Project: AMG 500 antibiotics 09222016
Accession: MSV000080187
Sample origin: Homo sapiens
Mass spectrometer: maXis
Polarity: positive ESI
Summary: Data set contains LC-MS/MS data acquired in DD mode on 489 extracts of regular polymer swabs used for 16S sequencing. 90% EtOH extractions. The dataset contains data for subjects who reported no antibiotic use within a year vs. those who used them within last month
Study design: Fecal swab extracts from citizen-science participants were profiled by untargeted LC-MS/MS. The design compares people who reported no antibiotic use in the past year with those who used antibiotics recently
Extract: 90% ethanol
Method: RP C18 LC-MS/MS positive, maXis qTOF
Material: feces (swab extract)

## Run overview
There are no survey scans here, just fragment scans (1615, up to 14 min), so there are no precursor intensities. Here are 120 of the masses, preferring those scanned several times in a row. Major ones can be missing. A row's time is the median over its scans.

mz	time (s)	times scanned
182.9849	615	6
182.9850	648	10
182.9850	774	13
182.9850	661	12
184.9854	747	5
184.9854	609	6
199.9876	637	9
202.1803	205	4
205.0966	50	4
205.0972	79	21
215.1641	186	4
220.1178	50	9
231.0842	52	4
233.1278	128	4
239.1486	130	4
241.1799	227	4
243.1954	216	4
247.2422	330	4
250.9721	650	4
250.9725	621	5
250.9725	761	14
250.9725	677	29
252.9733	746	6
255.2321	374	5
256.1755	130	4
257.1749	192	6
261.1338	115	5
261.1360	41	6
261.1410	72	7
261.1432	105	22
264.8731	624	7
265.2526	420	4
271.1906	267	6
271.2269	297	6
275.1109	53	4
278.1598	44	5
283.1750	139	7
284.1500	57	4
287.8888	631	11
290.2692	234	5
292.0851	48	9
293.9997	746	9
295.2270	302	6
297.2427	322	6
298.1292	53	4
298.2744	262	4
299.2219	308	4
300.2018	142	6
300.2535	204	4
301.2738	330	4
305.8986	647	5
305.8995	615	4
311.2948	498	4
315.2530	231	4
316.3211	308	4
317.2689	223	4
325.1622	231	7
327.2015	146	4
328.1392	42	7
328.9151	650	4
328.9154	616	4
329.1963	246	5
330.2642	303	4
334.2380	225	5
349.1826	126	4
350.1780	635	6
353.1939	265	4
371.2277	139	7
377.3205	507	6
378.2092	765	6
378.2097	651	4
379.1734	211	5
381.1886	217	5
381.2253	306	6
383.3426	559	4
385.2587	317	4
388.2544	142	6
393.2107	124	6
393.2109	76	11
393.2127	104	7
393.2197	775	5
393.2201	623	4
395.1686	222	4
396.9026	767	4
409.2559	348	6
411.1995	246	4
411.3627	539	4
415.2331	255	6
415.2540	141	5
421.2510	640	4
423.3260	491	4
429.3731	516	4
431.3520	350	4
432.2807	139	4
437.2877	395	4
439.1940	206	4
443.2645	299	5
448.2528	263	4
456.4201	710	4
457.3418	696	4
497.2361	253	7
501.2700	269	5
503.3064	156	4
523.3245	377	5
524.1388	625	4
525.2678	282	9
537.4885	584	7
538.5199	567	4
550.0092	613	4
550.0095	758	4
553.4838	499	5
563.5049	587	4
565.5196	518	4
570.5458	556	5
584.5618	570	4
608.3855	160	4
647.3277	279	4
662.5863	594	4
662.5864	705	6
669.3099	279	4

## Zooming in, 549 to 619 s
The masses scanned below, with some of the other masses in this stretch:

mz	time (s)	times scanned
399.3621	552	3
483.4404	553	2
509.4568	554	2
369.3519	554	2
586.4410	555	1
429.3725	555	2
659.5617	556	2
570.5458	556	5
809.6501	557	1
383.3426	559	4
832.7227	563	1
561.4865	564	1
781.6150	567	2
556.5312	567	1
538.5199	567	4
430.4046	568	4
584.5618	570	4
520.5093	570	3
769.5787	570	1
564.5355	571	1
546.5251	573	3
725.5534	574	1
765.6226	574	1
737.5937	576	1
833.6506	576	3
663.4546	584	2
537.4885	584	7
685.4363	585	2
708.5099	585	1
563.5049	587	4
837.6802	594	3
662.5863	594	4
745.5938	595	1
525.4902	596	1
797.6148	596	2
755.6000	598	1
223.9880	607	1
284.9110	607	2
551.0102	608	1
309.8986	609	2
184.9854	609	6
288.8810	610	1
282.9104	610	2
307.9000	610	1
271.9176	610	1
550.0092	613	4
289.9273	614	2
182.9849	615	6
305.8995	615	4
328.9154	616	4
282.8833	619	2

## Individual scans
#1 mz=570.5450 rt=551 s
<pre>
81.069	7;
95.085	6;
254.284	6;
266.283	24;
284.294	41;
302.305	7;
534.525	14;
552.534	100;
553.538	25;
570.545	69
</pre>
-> Tentatively the lipid Cer 35:0;O3 (C35H71NO4, [M+H]+).
Peak formulas, by exact mass: m/z 81.069 C6H9+; m/z 95.085 C7H11+; m/z 254.284 C17H36N+; m/z 266.283 C18H36N+; m/z 284.294 C18H38NO+; m/z 302.305 C18H40NO2+; m/z 552.534 C35H70NO3+ (loss of H2O); m/z 570.545 C35H72NO4+ precursor

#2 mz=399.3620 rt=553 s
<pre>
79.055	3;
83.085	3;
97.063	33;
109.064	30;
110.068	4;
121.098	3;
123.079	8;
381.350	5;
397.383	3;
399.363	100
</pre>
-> Ion C28H47O+, likely [M+H]+ of C28H46O; structure open. Likely class: Steroids and steroid derivatives. A better scan would help confirm this.
Peak formulas, by exact mass: m/z 79.055 C6H7+; m/z 83.085 C6H11+; m/z 97.063 C6H9O+; m/z 109.064 C7H9O+; m/z 123.079 C8H11O+; m/z 381.350 C28H45+ (loss of H2O); m/z 399.363 C28H47O+ precursor
Structure candidates for C28H46O [M+H]+, most likely first: campest-4-en-3-one, CC(C)C(C)CCC(C)C1CCC2C3CCC4=CC(=O)CCC4(C)C3CCC12C 0.43; CCC(C)CCCC(C)C1CCC2C3CCC4=CC(=O)CCC4(C)C3CCC12C 0.09; CCC(CCCC1CCC2C3CCC4=CC(=O)CCC4(C)C3CCC12C)C(C)C 0.04; CC(C)CCCC(C)C1CCC2C3C(C)CC4=CC(=O)CCC4(C)C3CCC12C 0.04; CC(C)CCCC(C)C1CCC2C3CC(C)C4=CC(=O)CCC4(C)C3CCC12C 0.04; not listed 0.36

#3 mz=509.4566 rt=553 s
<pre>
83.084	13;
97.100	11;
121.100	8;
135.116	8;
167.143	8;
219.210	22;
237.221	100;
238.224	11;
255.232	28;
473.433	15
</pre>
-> Ion formula C32H61O4+; adduct and structure open.
Peak formulas, by exact mass: m/z 83.084 C6H11+; m/z 97.100 C7H13+; m/z 121.100 C9H13+; m/z 135.116 C10H15+; m/z 167.143 C11H19O+; m/z 219.210 C16H27+; m/z 237.221 C16H29O+; m/z 255.232 C16H31O2+; m/z 473.433 C32H57O2+ (loss of 2 H2O)

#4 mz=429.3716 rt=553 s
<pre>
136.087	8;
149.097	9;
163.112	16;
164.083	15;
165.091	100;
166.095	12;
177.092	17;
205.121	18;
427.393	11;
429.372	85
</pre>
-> Ion C29H49O2+, likely [M+H]+ of C29H48O2; structure open. Likely class: Prenol lipids.
Peak formulas, by exact mass: m/z 163.112 C11H15O+; m/z 164.083 C10H12O2+•; m/z 165.091 C10H13O2+; m/z 205.121 C13H17O2+; m/z 429.372 C29H49O2+ precursor

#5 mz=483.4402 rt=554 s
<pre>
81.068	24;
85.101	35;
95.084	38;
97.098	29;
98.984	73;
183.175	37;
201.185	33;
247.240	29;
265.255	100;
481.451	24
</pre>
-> Ion formula C30H59O4+; adduct and structure open. A better scan would help confirm this.

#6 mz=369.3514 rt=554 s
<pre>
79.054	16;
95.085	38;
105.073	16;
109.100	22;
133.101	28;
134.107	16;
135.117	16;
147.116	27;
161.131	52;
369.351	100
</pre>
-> Ion formula C27H45+; adduct and structure open. May be an in-source fragment.

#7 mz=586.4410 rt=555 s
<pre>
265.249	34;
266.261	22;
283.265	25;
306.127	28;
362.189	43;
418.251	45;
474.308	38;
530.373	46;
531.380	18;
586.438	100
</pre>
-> Ion formula probably C36H61NO3P+. A better scan would help confirm this.

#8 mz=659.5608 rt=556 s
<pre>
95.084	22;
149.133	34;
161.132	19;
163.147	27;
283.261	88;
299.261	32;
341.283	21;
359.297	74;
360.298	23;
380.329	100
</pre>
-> Ion formula probably C42H75O5+.

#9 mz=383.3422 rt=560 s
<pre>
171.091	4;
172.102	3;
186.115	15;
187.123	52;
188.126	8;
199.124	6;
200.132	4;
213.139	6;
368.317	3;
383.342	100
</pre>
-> Ion formula probably C26H43N2+.
Peak formulas, by exact mass: m/z 171.091 C11H11N2+; m/z 186.115 C12H14N2+•; m/z 187.123 C12H15N2+; m/z 383.342 C26H43N2+ precursor

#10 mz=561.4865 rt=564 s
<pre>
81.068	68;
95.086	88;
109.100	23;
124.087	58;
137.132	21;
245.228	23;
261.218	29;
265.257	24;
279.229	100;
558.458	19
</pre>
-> Ion formula probably C34H66NaO4+. This ion alone may not settle the call.
Peak formulas, by exact mass: m/z 95.086 C7H11+; m/z 109.100 C8H13+; m/z 137.132 C10H17+; m/z 261.218 C16H30NaO+; m/z 279.229 C16H32NaO2+

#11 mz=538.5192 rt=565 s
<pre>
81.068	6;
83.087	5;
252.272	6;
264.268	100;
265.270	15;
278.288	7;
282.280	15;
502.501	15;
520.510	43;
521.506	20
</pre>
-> Level 3: Cer 18:1;O2/16:0 | C34H67NO3 | [M+H]+.
Peak formulas, by exact mass: m/z 264.268 C18H34N+

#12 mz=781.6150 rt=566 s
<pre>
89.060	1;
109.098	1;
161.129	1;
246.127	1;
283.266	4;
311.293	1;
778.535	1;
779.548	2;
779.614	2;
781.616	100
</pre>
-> Ion formula probably C44H86NaO9+. A better scan would help confirm this.

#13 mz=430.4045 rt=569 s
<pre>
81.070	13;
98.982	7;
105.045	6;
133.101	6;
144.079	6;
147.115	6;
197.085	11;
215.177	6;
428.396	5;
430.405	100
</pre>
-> Ion formula probably C29H52NO+.

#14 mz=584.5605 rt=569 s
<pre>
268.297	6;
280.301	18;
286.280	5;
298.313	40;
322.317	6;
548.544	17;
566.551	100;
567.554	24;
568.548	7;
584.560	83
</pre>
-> Ion formula C36H74NO4+; adduct and structure open. A better scan would help confirm this.

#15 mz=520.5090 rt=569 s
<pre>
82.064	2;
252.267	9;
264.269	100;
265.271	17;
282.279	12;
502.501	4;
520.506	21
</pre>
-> Comes out with scan 11, and the two masses fit one molecule, C34H67NO3, as [M+H]+ there and [M+H-H2O]+ here. So this ion is probably C34H66NO2+.

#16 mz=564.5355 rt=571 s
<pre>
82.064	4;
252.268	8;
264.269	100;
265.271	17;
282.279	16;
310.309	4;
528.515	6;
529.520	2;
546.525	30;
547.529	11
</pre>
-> ceramide; Cer 18:1;O2/18:1; C36H69NO3; [M+H]+.
Peak formulas, by exact mass: m/z 82.064 C5H8N+; m/z 252.268 C17H34N+; m/z 264.269 C18H34N+

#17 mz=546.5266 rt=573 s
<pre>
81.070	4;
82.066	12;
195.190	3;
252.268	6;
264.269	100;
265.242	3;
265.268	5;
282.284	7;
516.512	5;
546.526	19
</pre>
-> Elutes with scan 16, and together they fit one molecule, C36H69NO3, as [M+H]+ there and [M+H-H2O]+ here. That would make the ion C36H68NO2+.
Peak formulas, by exact mass: m/z 82.066 C5H8N+; m/z 252.268 C17H34N+; m/z 264.269 C18H34N+; m/z 516.512 C35H66NO+ (loss of CH2O); m/z 546.526 C36H68NO2+ precursor

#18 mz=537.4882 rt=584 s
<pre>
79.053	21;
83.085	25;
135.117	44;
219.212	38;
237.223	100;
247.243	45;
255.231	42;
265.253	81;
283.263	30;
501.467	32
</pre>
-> Ion formula C34H65O4+; adduct and structure open.

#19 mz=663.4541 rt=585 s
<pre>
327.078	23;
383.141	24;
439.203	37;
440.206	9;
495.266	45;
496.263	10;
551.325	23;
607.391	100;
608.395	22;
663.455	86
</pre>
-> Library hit: Tris(2,4-di-tert-butylphenyl)phosphate; C42H63O4P; [M+H]+; c1(OP(=O)(Oc2ccc(C(C)(C)C)cc2C(C)(C)C)Oc2ccc(C(C)(C)C)cc2C(C)(C)C)ccc(C(C)(C)C)cc1C(C)(C)C. Isomers are not excluded.
Peak formulas, by exact mass: m/z 327.078 C18H16O4P+; m/z 439.203 C26H32O4P+; m/z 551.325 C34H48O4P+; m/z 607.391 C38H56O4P+ (loss of C4H8); m/z 663.455 C42H64O4P+ precursor

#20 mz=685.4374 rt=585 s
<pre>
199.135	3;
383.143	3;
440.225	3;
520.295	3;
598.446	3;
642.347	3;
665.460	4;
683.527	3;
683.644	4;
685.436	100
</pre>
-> Appears at about the same time as scan 19, and together they fit one molecule, C42H63O4P, as [M+H]+ there and [M+Na]+ here. The ion is then C42H63NaO4P+.

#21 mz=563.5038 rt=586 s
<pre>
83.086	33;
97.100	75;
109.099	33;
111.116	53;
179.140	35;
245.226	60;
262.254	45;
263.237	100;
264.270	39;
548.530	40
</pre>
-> Ion formula C36H67O4+; adduct and structure open.

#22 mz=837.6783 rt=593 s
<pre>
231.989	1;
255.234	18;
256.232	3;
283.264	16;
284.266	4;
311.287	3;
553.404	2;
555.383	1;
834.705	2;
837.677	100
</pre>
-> Ion formula probably C48H94NaO9+. This ion alone may not settle the call.

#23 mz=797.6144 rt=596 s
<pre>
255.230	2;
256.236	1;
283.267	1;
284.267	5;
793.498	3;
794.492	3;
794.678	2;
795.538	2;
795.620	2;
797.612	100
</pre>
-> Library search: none. No formula scored well.

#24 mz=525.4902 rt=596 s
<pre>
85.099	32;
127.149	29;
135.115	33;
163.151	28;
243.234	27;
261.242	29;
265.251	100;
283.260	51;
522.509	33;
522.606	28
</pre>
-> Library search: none. No formula scored well.

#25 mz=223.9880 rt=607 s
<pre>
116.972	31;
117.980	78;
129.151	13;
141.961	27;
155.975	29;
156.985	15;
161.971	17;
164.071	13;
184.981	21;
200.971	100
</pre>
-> Likely inorganic or metal-containing ion.

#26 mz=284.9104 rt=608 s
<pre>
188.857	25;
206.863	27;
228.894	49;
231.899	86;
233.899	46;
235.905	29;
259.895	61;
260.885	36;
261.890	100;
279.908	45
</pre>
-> Likely inorganic or metal-containing ion.

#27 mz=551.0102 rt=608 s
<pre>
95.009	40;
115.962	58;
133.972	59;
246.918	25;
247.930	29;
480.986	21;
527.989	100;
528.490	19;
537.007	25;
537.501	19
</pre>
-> Likely inorganic or metal-containing ion.

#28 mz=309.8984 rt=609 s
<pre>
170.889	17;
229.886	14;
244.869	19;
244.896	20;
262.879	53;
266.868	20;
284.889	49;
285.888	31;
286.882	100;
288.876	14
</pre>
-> Likely inorganic or metal-containing ion.

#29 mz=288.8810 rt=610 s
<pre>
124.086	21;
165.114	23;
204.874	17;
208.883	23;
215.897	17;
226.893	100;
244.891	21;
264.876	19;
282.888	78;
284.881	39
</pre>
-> Likely inorganic or metal-containing ion.

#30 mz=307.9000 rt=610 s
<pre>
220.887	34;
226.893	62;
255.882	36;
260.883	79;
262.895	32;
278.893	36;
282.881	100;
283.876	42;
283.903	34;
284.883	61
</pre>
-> Likely inorganic or metal-containing ion.

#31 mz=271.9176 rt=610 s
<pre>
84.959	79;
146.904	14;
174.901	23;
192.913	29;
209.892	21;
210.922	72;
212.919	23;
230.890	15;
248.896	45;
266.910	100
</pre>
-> Likely inorganic or metal-containing ion.

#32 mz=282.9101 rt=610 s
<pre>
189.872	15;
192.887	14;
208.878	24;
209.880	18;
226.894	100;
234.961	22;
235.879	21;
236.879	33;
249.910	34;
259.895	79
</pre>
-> Likely inorganic or metal-containing ion.

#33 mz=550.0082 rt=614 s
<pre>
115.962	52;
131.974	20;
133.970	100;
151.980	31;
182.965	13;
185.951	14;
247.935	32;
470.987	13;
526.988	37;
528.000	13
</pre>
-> Likely inorganic or metal-containing ion.

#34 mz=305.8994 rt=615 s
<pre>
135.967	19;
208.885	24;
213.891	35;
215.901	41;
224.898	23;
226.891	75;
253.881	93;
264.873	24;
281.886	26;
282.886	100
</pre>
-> Likely inorganic or metal-containing ion.

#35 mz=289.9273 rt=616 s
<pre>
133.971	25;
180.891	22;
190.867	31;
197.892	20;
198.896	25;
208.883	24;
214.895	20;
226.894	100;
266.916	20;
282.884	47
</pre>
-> Likely inorganic or metal-containing ion.

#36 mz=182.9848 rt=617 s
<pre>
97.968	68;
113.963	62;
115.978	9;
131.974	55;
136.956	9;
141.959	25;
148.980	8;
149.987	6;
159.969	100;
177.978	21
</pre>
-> Likely inorganic or metal-containing ion.

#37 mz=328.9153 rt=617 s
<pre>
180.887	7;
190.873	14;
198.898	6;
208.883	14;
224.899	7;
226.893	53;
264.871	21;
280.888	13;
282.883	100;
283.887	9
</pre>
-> Likely inorganic or metal-containing ion.

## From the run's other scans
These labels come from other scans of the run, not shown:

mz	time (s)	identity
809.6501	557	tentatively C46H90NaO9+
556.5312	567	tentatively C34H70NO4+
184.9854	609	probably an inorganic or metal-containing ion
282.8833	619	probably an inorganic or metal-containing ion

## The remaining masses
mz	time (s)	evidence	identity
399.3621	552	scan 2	probably C28H46O [M+H]+
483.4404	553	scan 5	probably C30H59O4+
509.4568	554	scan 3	C32H61O4+
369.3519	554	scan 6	probably C27H45+
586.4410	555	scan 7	tentatively C36H61NO3P+
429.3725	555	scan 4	probably C29H48O2 [M+H]+
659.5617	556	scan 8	tentatively C42H75O5+
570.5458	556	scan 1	tentatively Cer 35:0;O3, C35H71NO4 [M+H]+
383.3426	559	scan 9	tentatively C26H43N2+
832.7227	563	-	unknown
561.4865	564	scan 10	tentatively C34H66NaO4+
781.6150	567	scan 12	tentatively C44H86NaO9+
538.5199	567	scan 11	Cer 18:1;O2/16:0, C34H67NO3 [M+H]+
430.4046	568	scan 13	tentatively C29H52NO+
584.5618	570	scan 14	probably C36H74NO4+
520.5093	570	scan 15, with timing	probably [M+H-H2O]+ of the molecule that gives 538.5199 (Cer 18:1;O2/16:0)
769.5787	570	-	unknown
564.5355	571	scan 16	Cer 18:1;O2/18:1, C36H69NO3 [M+H]+
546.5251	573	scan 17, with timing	probably [M+H-H2O]+ of the molecule that gives 564.5355 (Cer 18:1;O2/18:1)
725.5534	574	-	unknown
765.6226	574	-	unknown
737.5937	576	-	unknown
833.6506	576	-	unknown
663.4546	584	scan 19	putatively Tris(2,4-di-tert-butylphenyl)phosphate, C42H63O4P [M+H]+, usually a lab contaminant
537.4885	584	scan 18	probably C34H65O4+
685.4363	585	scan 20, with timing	probably [M+Na]+ of the molecule that gives 663.4546 (putatively Tris(2,4-di-tert-butylphenyl)phosphate), usually a lab contaminant
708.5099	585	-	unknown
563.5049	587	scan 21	probably C36H67O4+
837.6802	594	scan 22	tentatively C48H94NaO9+
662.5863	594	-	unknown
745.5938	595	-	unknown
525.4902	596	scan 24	unknown
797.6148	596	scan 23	unknown
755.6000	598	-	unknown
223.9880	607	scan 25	probably an inorganic or metal-containing ion
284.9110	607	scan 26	probably an inorganic or metal-containing ion
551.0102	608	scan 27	probably an inorganic or metal-containing ion
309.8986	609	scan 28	probably an inorganic or metal-containing ion
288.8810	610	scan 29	probably an inorganic or metal-containing ion
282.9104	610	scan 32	probably an inorganic or metal-containing ion
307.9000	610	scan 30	probably an inorganic or metal-containing ion
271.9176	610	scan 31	probably an inorganic or metal-containing ion
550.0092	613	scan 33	probably an inorganic or metal-containing ion
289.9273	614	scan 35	probably an inorganic or metal-containing ion
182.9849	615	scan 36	probably an inorganic or metal-containing ion
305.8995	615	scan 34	probably an inorganic or metal-containing ion
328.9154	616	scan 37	probably an inorganic or metal-containing ion

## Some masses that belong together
- At 567 s, 2 masses probably come from one molecule, Cer 18:1;O2/16:0 (C34H67NO3): 538.5199 [M+H]+ and 520.5093 [M+H-H2O]+.
- At 571 s, 2 masses probably come from one molecule, Cer 18:1;O2/18:1 (C36H69NO3): 564.5355 [M+H]+ and 546.5251 [M+H-H2O]+.
- At 584 s, 2 masses probably come from one molecule, putatively Tris(2,4-di-tert-butylphenyl)phosphate (C42H63O4P), usually a lab contaminant: 663.4546 [M+H]+ and 685.4363 [M+Na]+.